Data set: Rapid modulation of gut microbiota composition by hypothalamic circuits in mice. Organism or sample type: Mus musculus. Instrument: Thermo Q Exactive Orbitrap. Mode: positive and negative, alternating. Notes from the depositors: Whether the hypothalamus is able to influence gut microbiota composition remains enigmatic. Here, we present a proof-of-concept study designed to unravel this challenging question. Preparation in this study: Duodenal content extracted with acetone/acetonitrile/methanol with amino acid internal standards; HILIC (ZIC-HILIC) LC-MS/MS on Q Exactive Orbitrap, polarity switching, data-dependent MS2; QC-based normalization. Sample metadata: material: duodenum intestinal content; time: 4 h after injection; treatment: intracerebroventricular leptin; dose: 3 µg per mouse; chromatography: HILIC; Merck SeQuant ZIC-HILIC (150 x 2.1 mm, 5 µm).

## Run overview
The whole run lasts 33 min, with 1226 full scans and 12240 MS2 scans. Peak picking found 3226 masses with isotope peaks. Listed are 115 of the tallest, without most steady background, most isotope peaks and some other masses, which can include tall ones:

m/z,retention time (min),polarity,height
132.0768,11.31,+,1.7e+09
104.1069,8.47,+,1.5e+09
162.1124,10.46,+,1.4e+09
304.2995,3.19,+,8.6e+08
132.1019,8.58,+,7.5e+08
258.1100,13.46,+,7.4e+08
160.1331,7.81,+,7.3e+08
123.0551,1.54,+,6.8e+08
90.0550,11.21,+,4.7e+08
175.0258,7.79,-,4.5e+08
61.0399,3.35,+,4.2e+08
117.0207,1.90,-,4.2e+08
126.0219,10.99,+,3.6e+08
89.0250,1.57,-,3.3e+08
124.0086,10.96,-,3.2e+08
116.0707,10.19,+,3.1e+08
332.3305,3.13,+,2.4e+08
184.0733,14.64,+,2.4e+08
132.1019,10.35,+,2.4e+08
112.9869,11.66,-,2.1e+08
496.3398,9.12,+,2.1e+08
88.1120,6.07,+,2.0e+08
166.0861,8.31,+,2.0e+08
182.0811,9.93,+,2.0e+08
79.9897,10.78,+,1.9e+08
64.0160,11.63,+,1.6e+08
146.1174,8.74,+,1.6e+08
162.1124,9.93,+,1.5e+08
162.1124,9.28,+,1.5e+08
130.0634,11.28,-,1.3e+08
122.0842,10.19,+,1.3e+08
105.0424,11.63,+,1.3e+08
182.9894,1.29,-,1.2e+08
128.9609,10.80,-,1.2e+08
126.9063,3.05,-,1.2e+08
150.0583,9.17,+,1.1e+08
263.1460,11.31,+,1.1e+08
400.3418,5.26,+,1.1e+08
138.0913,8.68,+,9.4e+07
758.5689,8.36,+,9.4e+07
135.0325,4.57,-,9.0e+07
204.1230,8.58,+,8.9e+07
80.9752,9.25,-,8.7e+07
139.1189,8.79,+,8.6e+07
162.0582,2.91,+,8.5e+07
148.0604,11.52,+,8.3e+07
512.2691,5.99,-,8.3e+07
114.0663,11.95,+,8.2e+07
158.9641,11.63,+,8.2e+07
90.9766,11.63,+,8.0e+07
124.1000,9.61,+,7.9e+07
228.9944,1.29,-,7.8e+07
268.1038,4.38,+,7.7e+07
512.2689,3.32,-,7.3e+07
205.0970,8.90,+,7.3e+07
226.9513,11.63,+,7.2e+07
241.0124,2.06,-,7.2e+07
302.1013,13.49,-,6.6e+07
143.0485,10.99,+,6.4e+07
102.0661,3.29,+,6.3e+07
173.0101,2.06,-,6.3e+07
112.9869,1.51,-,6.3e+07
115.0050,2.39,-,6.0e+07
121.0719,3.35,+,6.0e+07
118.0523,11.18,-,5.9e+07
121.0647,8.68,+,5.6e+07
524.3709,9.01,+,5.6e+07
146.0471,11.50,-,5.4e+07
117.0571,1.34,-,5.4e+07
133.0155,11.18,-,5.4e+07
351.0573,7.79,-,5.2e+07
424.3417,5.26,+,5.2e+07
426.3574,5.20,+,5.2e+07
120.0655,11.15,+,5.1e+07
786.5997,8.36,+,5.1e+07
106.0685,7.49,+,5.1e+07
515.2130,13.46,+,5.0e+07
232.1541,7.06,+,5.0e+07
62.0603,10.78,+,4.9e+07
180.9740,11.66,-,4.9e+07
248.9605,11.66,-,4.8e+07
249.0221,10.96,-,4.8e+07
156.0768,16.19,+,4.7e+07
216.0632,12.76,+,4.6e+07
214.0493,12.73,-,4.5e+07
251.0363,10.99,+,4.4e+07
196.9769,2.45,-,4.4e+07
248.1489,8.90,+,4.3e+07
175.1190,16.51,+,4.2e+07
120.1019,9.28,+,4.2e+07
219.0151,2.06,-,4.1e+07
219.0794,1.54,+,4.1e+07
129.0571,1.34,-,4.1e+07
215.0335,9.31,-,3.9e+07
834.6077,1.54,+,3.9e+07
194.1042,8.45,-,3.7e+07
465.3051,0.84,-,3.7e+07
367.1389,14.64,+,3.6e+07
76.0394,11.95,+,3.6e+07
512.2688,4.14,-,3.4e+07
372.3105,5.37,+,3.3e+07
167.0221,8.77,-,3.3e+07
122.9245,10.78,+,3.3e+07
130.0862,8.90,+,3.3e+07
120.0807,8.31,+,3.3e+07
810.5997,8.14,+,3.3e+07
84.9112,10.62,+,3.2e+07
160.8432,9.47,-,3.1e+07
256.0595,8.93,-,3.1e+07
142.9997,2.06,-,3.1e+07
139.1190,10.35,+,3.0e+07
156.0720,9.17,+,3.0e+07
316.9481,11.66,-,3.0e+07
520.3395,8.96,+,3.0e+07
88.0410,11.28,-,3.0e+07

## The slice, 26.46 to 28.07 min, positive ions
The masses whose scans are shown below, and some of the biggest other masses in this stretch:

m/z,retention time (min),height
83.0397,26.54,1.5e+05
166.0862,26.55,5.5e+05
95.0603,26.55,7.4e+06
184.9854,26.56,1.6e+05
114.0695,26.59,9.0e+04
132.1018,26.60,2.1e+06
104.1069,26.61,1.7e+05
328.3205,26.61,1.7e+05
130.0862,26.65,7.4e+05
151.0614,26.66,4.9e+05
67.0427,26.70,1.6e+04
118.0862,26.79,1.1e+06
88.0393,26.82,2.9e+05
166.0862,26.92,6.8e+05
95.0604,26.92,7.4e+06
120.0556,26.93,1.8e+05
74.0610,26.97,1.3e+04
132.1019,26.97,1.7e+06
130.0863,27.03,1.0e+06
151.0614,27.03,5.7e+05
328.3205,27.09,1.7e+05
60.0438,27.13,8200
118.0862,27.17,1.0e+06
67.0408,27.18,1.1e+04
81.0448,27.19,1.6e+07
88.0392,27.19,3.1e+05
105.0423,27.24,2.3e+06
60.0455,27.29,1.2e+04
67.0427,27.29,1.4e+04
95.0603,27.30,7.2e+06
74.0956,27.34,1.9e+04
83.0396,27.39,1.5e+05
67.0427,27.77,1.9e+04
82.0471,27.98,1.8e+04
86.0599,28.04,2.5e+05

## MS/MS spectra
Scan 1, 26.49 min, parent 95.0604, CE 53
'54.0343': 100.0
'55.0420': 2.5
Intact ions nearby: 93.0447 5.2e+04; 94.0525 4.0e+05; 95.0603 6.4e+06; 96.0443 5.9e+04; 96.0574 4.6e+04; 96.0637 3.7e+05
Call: The ion is C5H7N2+. Confidence 1.00.
Peak formulas, by exact mass:
- 54.0343 C3H4N+ (C2H3N lost)

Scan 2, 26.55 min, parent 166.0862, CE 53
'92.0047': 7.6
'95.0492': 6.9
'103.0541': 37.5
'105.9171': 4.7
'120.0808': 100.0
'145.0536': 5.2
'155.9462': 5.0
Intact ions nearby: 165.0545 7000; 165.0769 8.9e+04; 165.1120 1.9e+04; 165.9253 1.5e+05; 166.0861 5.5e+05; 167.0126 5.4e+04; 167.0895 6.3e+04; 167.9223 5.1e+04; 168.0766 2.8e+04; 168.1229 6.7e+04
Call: C9H11NO2, seen as [M+H]+; assigned to Phenylalanine, NC(Cc1ccccc1)C(=O)O. Confidence 0.93. Class: Carboxylic acids and derivatives.
Peak formulas, by exact mass:
- 95.0492 C6H7O+ (C3H5NO lost)
- 103.0541 C8H7+ (CH5NO2 lost)
- 120.0808 C8H10N+ phenylalanine immonium
Ranked candidates for C9H11NO2 [M+H]+:
- 0.93 Phenylalanine, NC(Cc1ccccc1)C(=O)O
- 0.07 something else

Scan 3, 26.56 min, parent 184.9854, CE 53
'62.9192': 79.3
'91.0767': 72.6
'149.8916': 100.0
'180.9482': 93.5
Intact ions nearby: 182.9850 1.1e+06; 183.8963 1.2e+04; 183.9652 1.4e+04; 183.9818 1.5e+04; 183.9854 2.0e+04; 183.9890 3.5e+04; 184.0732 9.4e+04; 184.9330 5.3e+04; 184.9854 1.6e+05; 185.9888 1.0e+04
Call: Reads as inorganic or metal-containing ion. Confidence 0.65.

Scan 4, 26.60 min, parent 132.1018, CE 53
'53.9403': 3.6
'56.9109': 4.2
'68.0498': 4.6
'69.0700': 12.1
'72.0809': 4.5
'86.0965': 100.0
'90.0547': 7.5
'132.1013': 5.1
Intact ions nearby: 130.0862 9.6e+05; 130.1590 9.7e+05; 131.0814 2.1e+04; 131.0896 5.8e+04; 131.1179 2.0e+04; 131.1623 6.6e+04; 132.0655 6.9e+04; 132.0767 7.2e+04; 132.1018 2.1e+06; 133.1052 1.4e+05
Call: The ion is C6H14NO2+. Confidence 1.00. Class: Carboxylic acids and derivatives.
Peak formulas, by exact mass:
- 68.0498 C4H6N+
- 69.0700 C5H9+ (CH5NO2 lost)
- 72.0809 C4H10N+ (C2H4O2 lost)
- 86.0965 C5H12N+ (CH2O2 lost)
- 90.0547 C3H8NO2+ (C3H6 lost)
- 132.1013 C6H14NO2+ (precursor)

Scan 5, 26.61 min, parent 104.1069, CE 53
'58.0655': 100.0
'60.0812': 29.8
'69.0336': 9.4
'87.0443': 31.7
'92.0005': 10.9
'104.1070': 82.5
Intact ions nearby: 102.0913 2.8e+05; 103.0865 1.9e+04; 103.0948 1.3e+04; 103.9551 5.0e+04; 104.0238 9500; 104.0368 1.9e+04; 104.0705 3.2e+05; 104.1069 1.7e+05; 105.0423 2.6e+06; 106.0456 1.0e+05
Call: The ion is C5H14NO+. Confidence 1.00.
Peak formulas, by exact mass:
- 58.0655 C3H8N+ (C2H6O lost)
- 60.0812 C3H10N+ (C2H4O lost)
- 104.1070 C5H14NO+ (precursor)

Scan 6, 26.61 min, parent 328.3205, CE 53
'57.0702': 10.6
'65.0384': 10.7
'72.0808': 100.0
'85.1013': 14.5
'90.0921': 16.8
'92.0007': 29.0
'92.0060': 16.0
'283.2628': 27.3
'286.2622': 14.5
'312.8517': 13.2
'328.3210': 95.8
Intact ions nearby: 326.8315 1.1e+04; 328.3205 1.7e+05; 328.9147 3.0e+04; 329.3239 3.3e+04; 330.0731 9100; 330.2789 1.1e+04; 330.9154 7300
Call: Ion C20H42NO2+, likely [M+H]+ of C20H41NO2; structure open. Confidence 0.93. Class: Fatty Acyls.
Peak formulas, by exact mass:
- 57.0702 C4H9+
- 65.0384 C5H5+
- 72.0808 C4H10N+
- 85.1013 C6H13+
- 90.0921 C4H12NO+
- 283.2628 C18H35O2+ (C2H7N lost)
- 328.3210 C20H42NO2+ (precursor)
Ranked candidates for C20H41NO2 [M+H]+:
- 0.16 2-(dimethylamino)ethyl hexadecanoate, CCCCCCCCCCCCCCCC(=O)OCCN(C)C
- 0.09 1-(dimethylamino)ethyl hexadecanoate, CCCCCCCCCCCCCCCC(=O)OC(C)N(C)C
- 0.75 something else

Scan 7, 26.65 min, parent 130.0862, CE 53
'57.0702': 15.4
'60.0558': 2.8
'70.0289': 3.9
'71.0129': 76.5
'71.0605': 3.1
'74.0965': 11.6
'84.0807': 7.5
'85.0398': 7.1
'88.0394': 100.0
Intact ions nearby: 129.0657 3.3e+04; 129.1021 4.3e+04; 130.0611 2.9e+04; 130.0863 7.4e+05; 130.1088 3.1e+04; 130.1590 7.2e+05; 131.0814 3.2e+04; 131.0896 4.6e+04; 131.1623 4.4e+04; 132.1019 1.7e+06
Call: Ion C6H12NO2+, likely [M+H]+ of C6H11NO2; structure open. Confidence 0.95.
Peak formulas, by exact mass:
- 57.0702 C4H9+ (C2H3NO2 lost)
- 71.0129 C3H3O2+ (C3H9N lost)
- 74.0965 C4H12N+ (C2O2 lost)
- 84.0807 C5H10N+ (CH2O2 lost)
- 88.0394 C3H6NO2+ (C3H6 lost)
Ranked candidates for C6H11NO2 [M+H]+:
- 0.09 CC(C)NC(=O)C=CO (in silico)
- 0.03 3-propoxyprop-2-enamide, CCCOC=CC(N)=O
- 0.03 3-hydroxy-N-propylprop-2-enamide, CCCNC(=O)C=CO
- 0.85 something else

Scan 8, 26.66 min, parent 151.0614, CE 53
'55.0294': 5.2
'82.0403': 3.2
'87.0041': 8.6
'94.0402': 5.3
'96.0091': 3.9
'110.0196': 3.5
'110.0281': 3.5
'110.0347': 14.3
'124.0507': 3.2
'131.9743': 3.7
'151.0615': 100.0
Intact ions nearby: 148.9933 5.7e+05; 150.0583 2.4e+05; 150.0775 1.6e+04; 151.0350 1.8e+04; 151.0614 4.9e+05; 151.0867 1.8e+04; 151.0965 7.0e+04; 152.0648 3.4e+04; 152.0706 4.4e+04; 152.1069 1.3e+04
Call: The ion is C6H7N4O+. Confidence 1.00.
Peak formulas, by exact mass:
- 55.0294 C2H3N2+ (C4H4N2O lost)
- 82.0403 C3H4N3+ (C3H3NO lost)
- 94.0402 C4H4N3+ (C2H3NO lost)
- 110.0347 C4H4N3O+ (C2H3N lost)
- 124.0507 C5H6N3O+ (HCN lost)
- 151.0615 C6H7N4O+ (precursor)

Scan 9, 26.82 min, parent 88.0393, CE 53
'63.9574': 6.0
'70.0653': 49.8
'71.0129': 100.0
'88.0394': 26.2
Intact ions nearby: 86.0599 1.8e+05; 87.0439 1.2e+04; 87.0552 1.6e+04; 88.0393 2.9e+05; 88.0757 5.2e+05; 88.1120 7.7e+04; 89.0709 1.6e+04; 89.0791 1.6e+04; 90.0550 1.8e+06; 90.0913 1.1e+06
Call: The ion is C3H6NO2+. Confidence 1.00.
Peak formulas, by exact mass:
- 71.0129 C3H3O2+ (NH3 lost)
- 88.0394 C3H6NO2+ (precursor)

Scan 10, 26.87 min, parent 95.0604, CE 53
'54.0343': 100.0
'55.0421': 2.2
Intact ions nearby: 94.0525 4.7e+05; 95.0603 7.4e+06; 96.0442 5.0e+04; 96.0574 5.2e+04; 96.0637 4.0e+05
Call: The ion is C5H7N2+. Confidence 1.00.
Peak formulas, by exact mass:
- 54.0343 C3H4N+ (C2H3N lost)

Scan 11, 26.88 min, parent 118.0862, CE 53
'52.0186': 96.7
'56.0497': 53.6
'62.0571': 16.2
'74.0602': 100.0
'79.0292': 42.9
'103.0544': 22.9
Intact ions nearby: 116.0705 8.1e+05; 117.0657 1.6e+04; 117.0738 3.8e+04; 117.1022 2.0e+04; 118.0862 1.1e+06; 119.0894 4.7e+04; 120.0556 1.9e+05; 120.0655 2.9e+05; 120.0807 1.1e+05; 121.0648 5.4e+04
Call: The ion is C5H12NO2+. Confidence 0.99.
Peak formulas, by exact mass:
- 52.0186 C3H2N+
- 56.0497 C3H6N+ (C2H6O2 lost)
- 74.0602 C3H8NO+ (C2H4O lost)

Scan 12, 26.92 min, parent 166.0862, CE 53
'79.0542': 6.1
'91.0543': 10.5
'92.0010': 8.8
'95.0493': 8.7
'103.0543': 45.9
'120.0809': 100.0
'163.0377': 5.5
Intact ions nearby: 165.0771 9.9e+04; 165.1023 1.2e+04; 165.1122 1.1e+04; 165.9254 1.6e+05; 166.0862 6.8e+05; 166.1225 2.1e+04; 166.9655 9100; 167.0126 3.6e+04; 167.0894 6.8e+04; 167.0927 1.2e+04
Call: Neutral formula C9H11NO2 ([M+H]+); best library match Phenylalanine, SMILES NC(Cc1ccccc1)C(=O)O. Class: Organic acids and derivatives > Carboxylic acids and derivatives.
Peak formulas, by exact mass:
- 79.0542 C6H7+ from *c1ccccc1
- 91.0543 C7H7+ benzyl/tropylium
- 95.0493 C6H7O+ (C3H5NO lost)
- 103.0543 C8H7+ (CH5NO2 lost)
- 120.0809 C8H10N+ phenylalanine immonium

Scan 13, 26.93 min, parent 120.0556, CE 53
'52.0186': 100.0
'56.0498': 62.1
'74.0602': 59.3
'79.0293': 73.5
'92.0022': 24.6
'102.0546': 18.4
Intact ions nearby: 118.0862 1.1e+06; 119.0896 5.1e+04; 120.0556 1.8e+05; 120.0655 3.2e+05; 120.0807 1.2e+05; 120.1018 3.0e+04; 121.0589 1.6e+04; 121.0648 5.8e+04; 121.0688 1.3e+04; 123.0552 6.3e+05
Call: The ion is C6H6N3+. Confidence 0.99.
Peak formulas, by exact mass:
- 52.0186 C3H2N+ (C3H4N2 lost)
- 79.0293 C4H3N2+ (C2H3N lost)

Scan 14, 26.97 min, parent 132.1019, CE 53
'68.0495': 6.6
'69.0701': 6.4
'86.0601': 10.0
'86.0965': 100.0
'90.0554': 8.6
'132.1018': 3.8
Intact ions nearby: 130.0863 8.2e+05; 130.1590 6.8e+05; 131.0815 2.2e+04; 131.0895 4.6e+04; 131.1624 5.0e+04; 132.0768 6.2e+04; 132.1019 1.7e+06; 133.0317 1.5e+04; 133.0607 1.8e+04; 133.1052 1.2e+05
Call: The ion is C6H14NO2+. Confidence 1.00. Class: Carboxylic acids and derivatives.
Peak formulas, by exact mass:
- 68.0495 C4H6N+
- 69.0701 C5H9+ (CH5NO2 lost)
- 86.0601 C4H8NO+ (C2H6O lost)
- 86.0965 C5H12N+ (CH2O2 lost)
- 90.0554 C3H8NO2+ (C3H6 lost)
- 132.1018 C6H14NO2+ (precursor)

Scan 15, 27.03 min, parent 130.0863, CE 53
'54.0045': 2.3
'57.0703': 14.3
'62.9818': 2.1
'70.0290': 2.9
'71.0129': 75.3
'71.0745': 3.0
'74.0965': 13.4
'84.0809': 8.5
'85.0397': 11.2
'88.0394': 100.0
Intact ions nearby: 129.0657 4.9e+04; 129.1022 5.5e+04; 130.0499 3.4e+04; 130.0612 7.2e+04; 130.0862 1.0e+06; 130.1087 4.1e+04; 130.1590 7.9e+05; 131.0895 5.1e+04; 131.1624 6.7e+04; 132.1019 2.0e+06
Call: Ion C6H12NO2+, likely [M+H]+ of C6H11NO2; structure open. Confidence 0.95.
Peak formulas, by exact mass:
- 57.0703 C4H9+ (C2H3NO2 lost)
- 71.0129 C3H3O2+ (C3H9N lost)
- 74.0965 C4H12N+ (C2O2 lost)
- 84.0809 C5H10N+ (CH2O2 lost)
- 88.0394 C3H6NO2+ (C3H6 lost)
Ranked candidates for C6H11NO2 [M+H]+:
- 0.09 CC(C)NC(=O)C=CO (in silico)
- 0.03 3-propoxyprop-2-enamide, CCCOC=CC(N)=O
- 0.03 3-hydroxy-N-propylprop-2-enamide, CCCNC(=O)C=CO
- 0.85 something else

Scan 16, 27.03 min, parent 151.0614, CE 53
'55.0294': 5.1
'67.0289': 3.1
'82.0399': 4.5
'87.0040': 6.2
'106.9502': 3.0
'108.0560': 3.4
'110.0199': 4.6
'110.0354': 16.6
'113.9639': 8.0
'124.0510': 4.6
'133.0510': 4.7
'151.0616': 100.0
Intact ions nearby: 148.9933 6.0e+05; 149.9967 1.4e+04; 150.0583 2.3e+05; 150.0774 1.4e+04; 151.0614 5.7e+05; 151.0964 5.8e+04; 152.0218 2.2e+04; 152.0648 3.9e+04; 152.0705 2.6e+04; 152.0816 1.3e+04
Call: The ion is C6H7N4O+. Confidence 1.00. Class: Imidazopyrimidines.
Peak formulas, by exact mass:
- 55.0294 C2H3N2+ (C4H4N2O lost)
- 67.0289 C3H3N2+ (C3H4N2O lost)
- 82.0399 C3H4N3+ (C3H3NO lost)
- 108.0560 C5H6N3+ (HNCO lost)
- 110.0354 C4H4N3O+ (C2H3N lost)
- 124.0510 C5H6N3O+ (HCN lost)
- 133.0510 C6H5N4+ (H2O lost)
- 151.0616 C6H7N4O+ (precursor)

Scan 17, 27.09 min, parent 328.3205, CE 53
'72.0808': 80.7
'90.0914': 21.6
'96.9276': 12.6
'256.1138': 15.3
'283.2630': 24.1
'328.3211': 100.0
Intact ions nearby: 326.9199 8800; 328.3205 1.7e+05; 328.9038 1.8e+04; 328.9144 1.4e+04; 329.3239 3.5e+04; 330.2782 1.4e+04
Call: The ion is C20H42NO2+. Confidence 0.92.
Peak formulas, by exact mass:
- 72.0808 C4H10N+
- 90.0914 C4H12NO+
- 283.2630 C18H35O2+ (C2H7N lost)
- 328.3211 C20H42NO2+ (precursor)
Ranked candidates for C20H41NO2 [M+H]+:
- 0.27 2-(dimethylamino)ethyl hexadecanoate, CCCCCCCCCCCCCCCC(=O)OCCN(C)C
- 0.04 N,N-Dimethylsphingosine, CCCCCCCCCCCCCC=CC(O)C(CO)N(C)C
- 0.04 2-(dimethylamino)ethyl 3-ethyl-7,11-dimethyldodecanoate, CCC(CCCC(C)CCCC(C)C)CC(=O)OCCN(C)C
- 0.03 4-aminobutyl hexadecanoate, CCCCCCCCCCCCCCCC(=O)OCCCCN
- 0.62 something else

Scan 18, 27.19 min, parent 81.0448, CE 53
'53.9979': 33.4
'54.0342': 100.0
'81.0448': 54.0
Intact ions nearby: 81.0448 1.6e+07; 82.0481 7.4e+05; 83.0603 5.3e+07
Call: Ion C4H5N2+, likely [M+H]+ of C4H4N2; structure open. Confidence 0.90.
Peak formulas, by exact mass:
- 54.0342 C3H4N+ (HCN lost)
- 81.0448 C4H5N2+ (precursor)

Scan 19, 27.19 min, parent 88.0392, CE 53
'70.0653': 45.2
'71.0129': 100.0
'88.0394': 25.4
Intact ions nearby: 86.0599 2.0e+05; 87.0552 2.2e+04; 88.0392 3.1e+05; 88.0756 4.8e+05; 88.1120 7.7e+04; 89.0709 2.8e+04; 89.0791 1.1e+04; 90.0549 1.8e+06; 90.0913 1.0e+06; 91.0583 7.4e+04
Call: The ion is C3H6NO2+. Confidence 0.99.
Peak formulas, by exact mass:
- 71.0129 C3H3O2+ (NH3 lost)
- 88.0394 C3H6NO2+ (precursor)

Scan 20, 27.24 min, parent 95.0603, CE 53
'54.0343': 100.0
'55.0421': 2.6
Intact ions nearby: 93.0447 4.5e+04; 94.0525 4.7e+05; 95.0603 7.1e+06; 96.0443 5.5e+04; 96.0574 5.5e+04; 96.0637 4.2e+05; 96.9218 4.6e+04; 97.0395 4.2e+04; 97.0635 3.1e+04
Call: The ion is C5H7N2+. Confidence 1.00.
Peak formulas, by exact mass:
- 54.0343 C3H4N+ (C2H3N lost)

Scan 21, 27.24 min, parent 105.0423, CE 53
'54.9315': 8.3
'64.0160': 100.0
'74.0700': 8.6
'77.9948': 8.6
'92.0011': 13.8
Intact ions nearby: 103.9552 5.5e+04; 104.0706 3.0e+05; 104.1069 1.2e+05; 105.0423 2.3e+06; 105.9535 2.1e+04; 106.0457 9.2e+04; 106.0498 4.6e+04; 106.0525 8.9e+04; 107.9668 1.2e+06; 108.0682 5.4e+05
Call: The ion is C4H6N2Na+. This ion alone may not settle the call. Confidence 0.97.
Peak formulas, by exact mass:
- 64.0160 C2H3NNa+ (C2H3N lost)

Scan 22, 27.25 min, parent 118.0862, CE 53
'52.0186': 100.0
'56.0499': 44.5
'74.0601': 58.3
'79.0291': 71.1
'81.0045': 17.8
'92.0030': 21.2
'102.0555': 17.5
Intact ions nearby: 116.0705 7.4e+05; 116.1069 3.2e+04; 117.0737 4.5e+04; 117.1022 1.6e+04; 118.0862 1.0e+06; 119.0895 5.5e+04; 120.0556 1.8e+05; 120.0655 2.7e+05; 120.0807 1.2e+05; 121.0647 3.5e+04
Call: The ion is C5H12NO2+. Confidence 0.99.
Peak formulas, by exact mass:
- 52.0186 C3H2N+
- 56.0499 C3H6N+ (C2H6O2 lost)
- 74.0601 C3H8NO+ (C2H4O lost)
- 102.0555 C4H8NO2+ (CH4 lost)

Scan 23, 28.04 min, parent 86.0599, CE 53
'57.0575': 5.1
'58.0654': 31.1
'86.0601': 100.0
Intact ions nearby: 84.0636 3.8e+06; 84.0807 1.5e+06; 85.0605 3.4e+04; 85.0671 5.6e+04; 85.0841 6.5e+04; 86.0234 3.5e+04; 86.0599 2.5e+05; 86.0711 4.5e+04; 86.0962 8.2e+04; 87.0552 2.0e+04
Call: The ion is C4H8NO+. Confidence 0.99.
Peak formulas, by exact mass:
- 58.0654 C3H8N+ (CO lost)
- 86.0601 C4H8NO+ (precursor)

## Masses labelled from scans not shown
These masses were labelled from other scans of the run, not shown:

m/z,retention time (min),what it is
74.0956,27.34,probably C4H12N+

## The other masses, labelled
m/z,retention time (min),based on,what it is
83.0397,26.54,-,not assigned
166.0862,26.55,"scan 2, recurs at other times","Phenylalanine, C9H11NO2 [M+H]+ (perhaps background, or a peak's tail)"
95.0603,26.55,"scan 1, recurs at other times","C5H7N2+ (perhaps background, or a peak's tail)"
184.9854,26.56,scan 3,probably an inorganic or metal-containing ion
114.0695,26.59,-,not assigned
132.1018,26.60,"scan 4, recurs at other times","C6H14NO2+ (perhaps background, or a peak's tail)"
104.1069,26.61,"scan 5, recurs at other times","C5H14NO+ (perhaps background, or a peak's tail)"
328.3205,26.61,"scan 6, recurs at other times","probably C20H41NO2 [M+H]+ (perhaps background, or a peak's tail)"
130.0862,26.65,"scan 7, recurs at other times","probably C6H11NO2 [M+H]+ (perhaps background, or a peak's tail)"
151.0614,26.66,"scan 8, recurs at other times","C6H7N4O+ (perhaps background, or a peak's tail)"
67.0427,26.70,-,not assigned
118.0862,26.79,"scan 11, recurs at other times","C5H12NO2+ (perhaps background, or a peak's tail)"
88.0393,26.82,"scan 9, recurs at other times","C3H6NO2+ (perhaps background, or a peak's tail)"
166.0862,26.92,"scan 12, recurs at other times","putatively Phenylalanine, C9H11NO2 [M+H]+ (perhaps background, or a peak's tail)"
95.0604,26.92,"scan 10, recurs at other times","C5H7N2+ (perhaps background, or a peak's tail)"
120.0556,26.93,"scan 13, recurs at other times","C6H6N3+ (perhaps background, or a peak's tail)"
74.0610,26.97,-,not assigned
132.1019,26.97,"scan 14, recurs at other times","C6H14NO2+ (perhaps background, or a peak's tail)"
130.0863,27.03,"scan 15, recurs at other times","probably C6H11NO2 [M+H]+ (perhaps background, or a peak's tail)"
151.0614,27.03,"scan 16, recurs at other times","C6H7N4O+ (perhaps background, or a peak's tail)"
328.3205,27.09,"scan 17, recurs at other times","C20H42NO2+ (perhaps background, or a peak's tail)"
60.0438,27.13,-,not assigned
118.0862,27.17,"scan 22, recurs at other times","C5H12NO2+ (perhaps background, or a peak's tail)"
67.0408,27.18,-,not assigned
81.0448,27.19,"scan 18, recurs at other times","probably C4H4N2 [M+H]+ (perhaps background, or a peak's tail)"
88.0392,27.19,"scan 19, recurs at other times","C3H6NO2+ (perhaps background, or a peak's tail)"
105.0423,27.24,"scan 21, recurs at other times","probably C4H6N2Na+ (perhaps background, or a peak's tail)"
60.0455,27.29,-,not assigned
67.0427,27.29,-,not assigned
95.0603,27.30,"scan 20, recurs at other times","C5H7N2+ (perhaps background, or a peak's tail)"
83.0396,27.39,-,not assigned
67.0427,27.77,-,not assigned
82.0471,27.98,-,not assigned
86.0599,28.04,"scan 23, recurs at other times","C4H8NO+ (perhaps background, or a peak's tail)"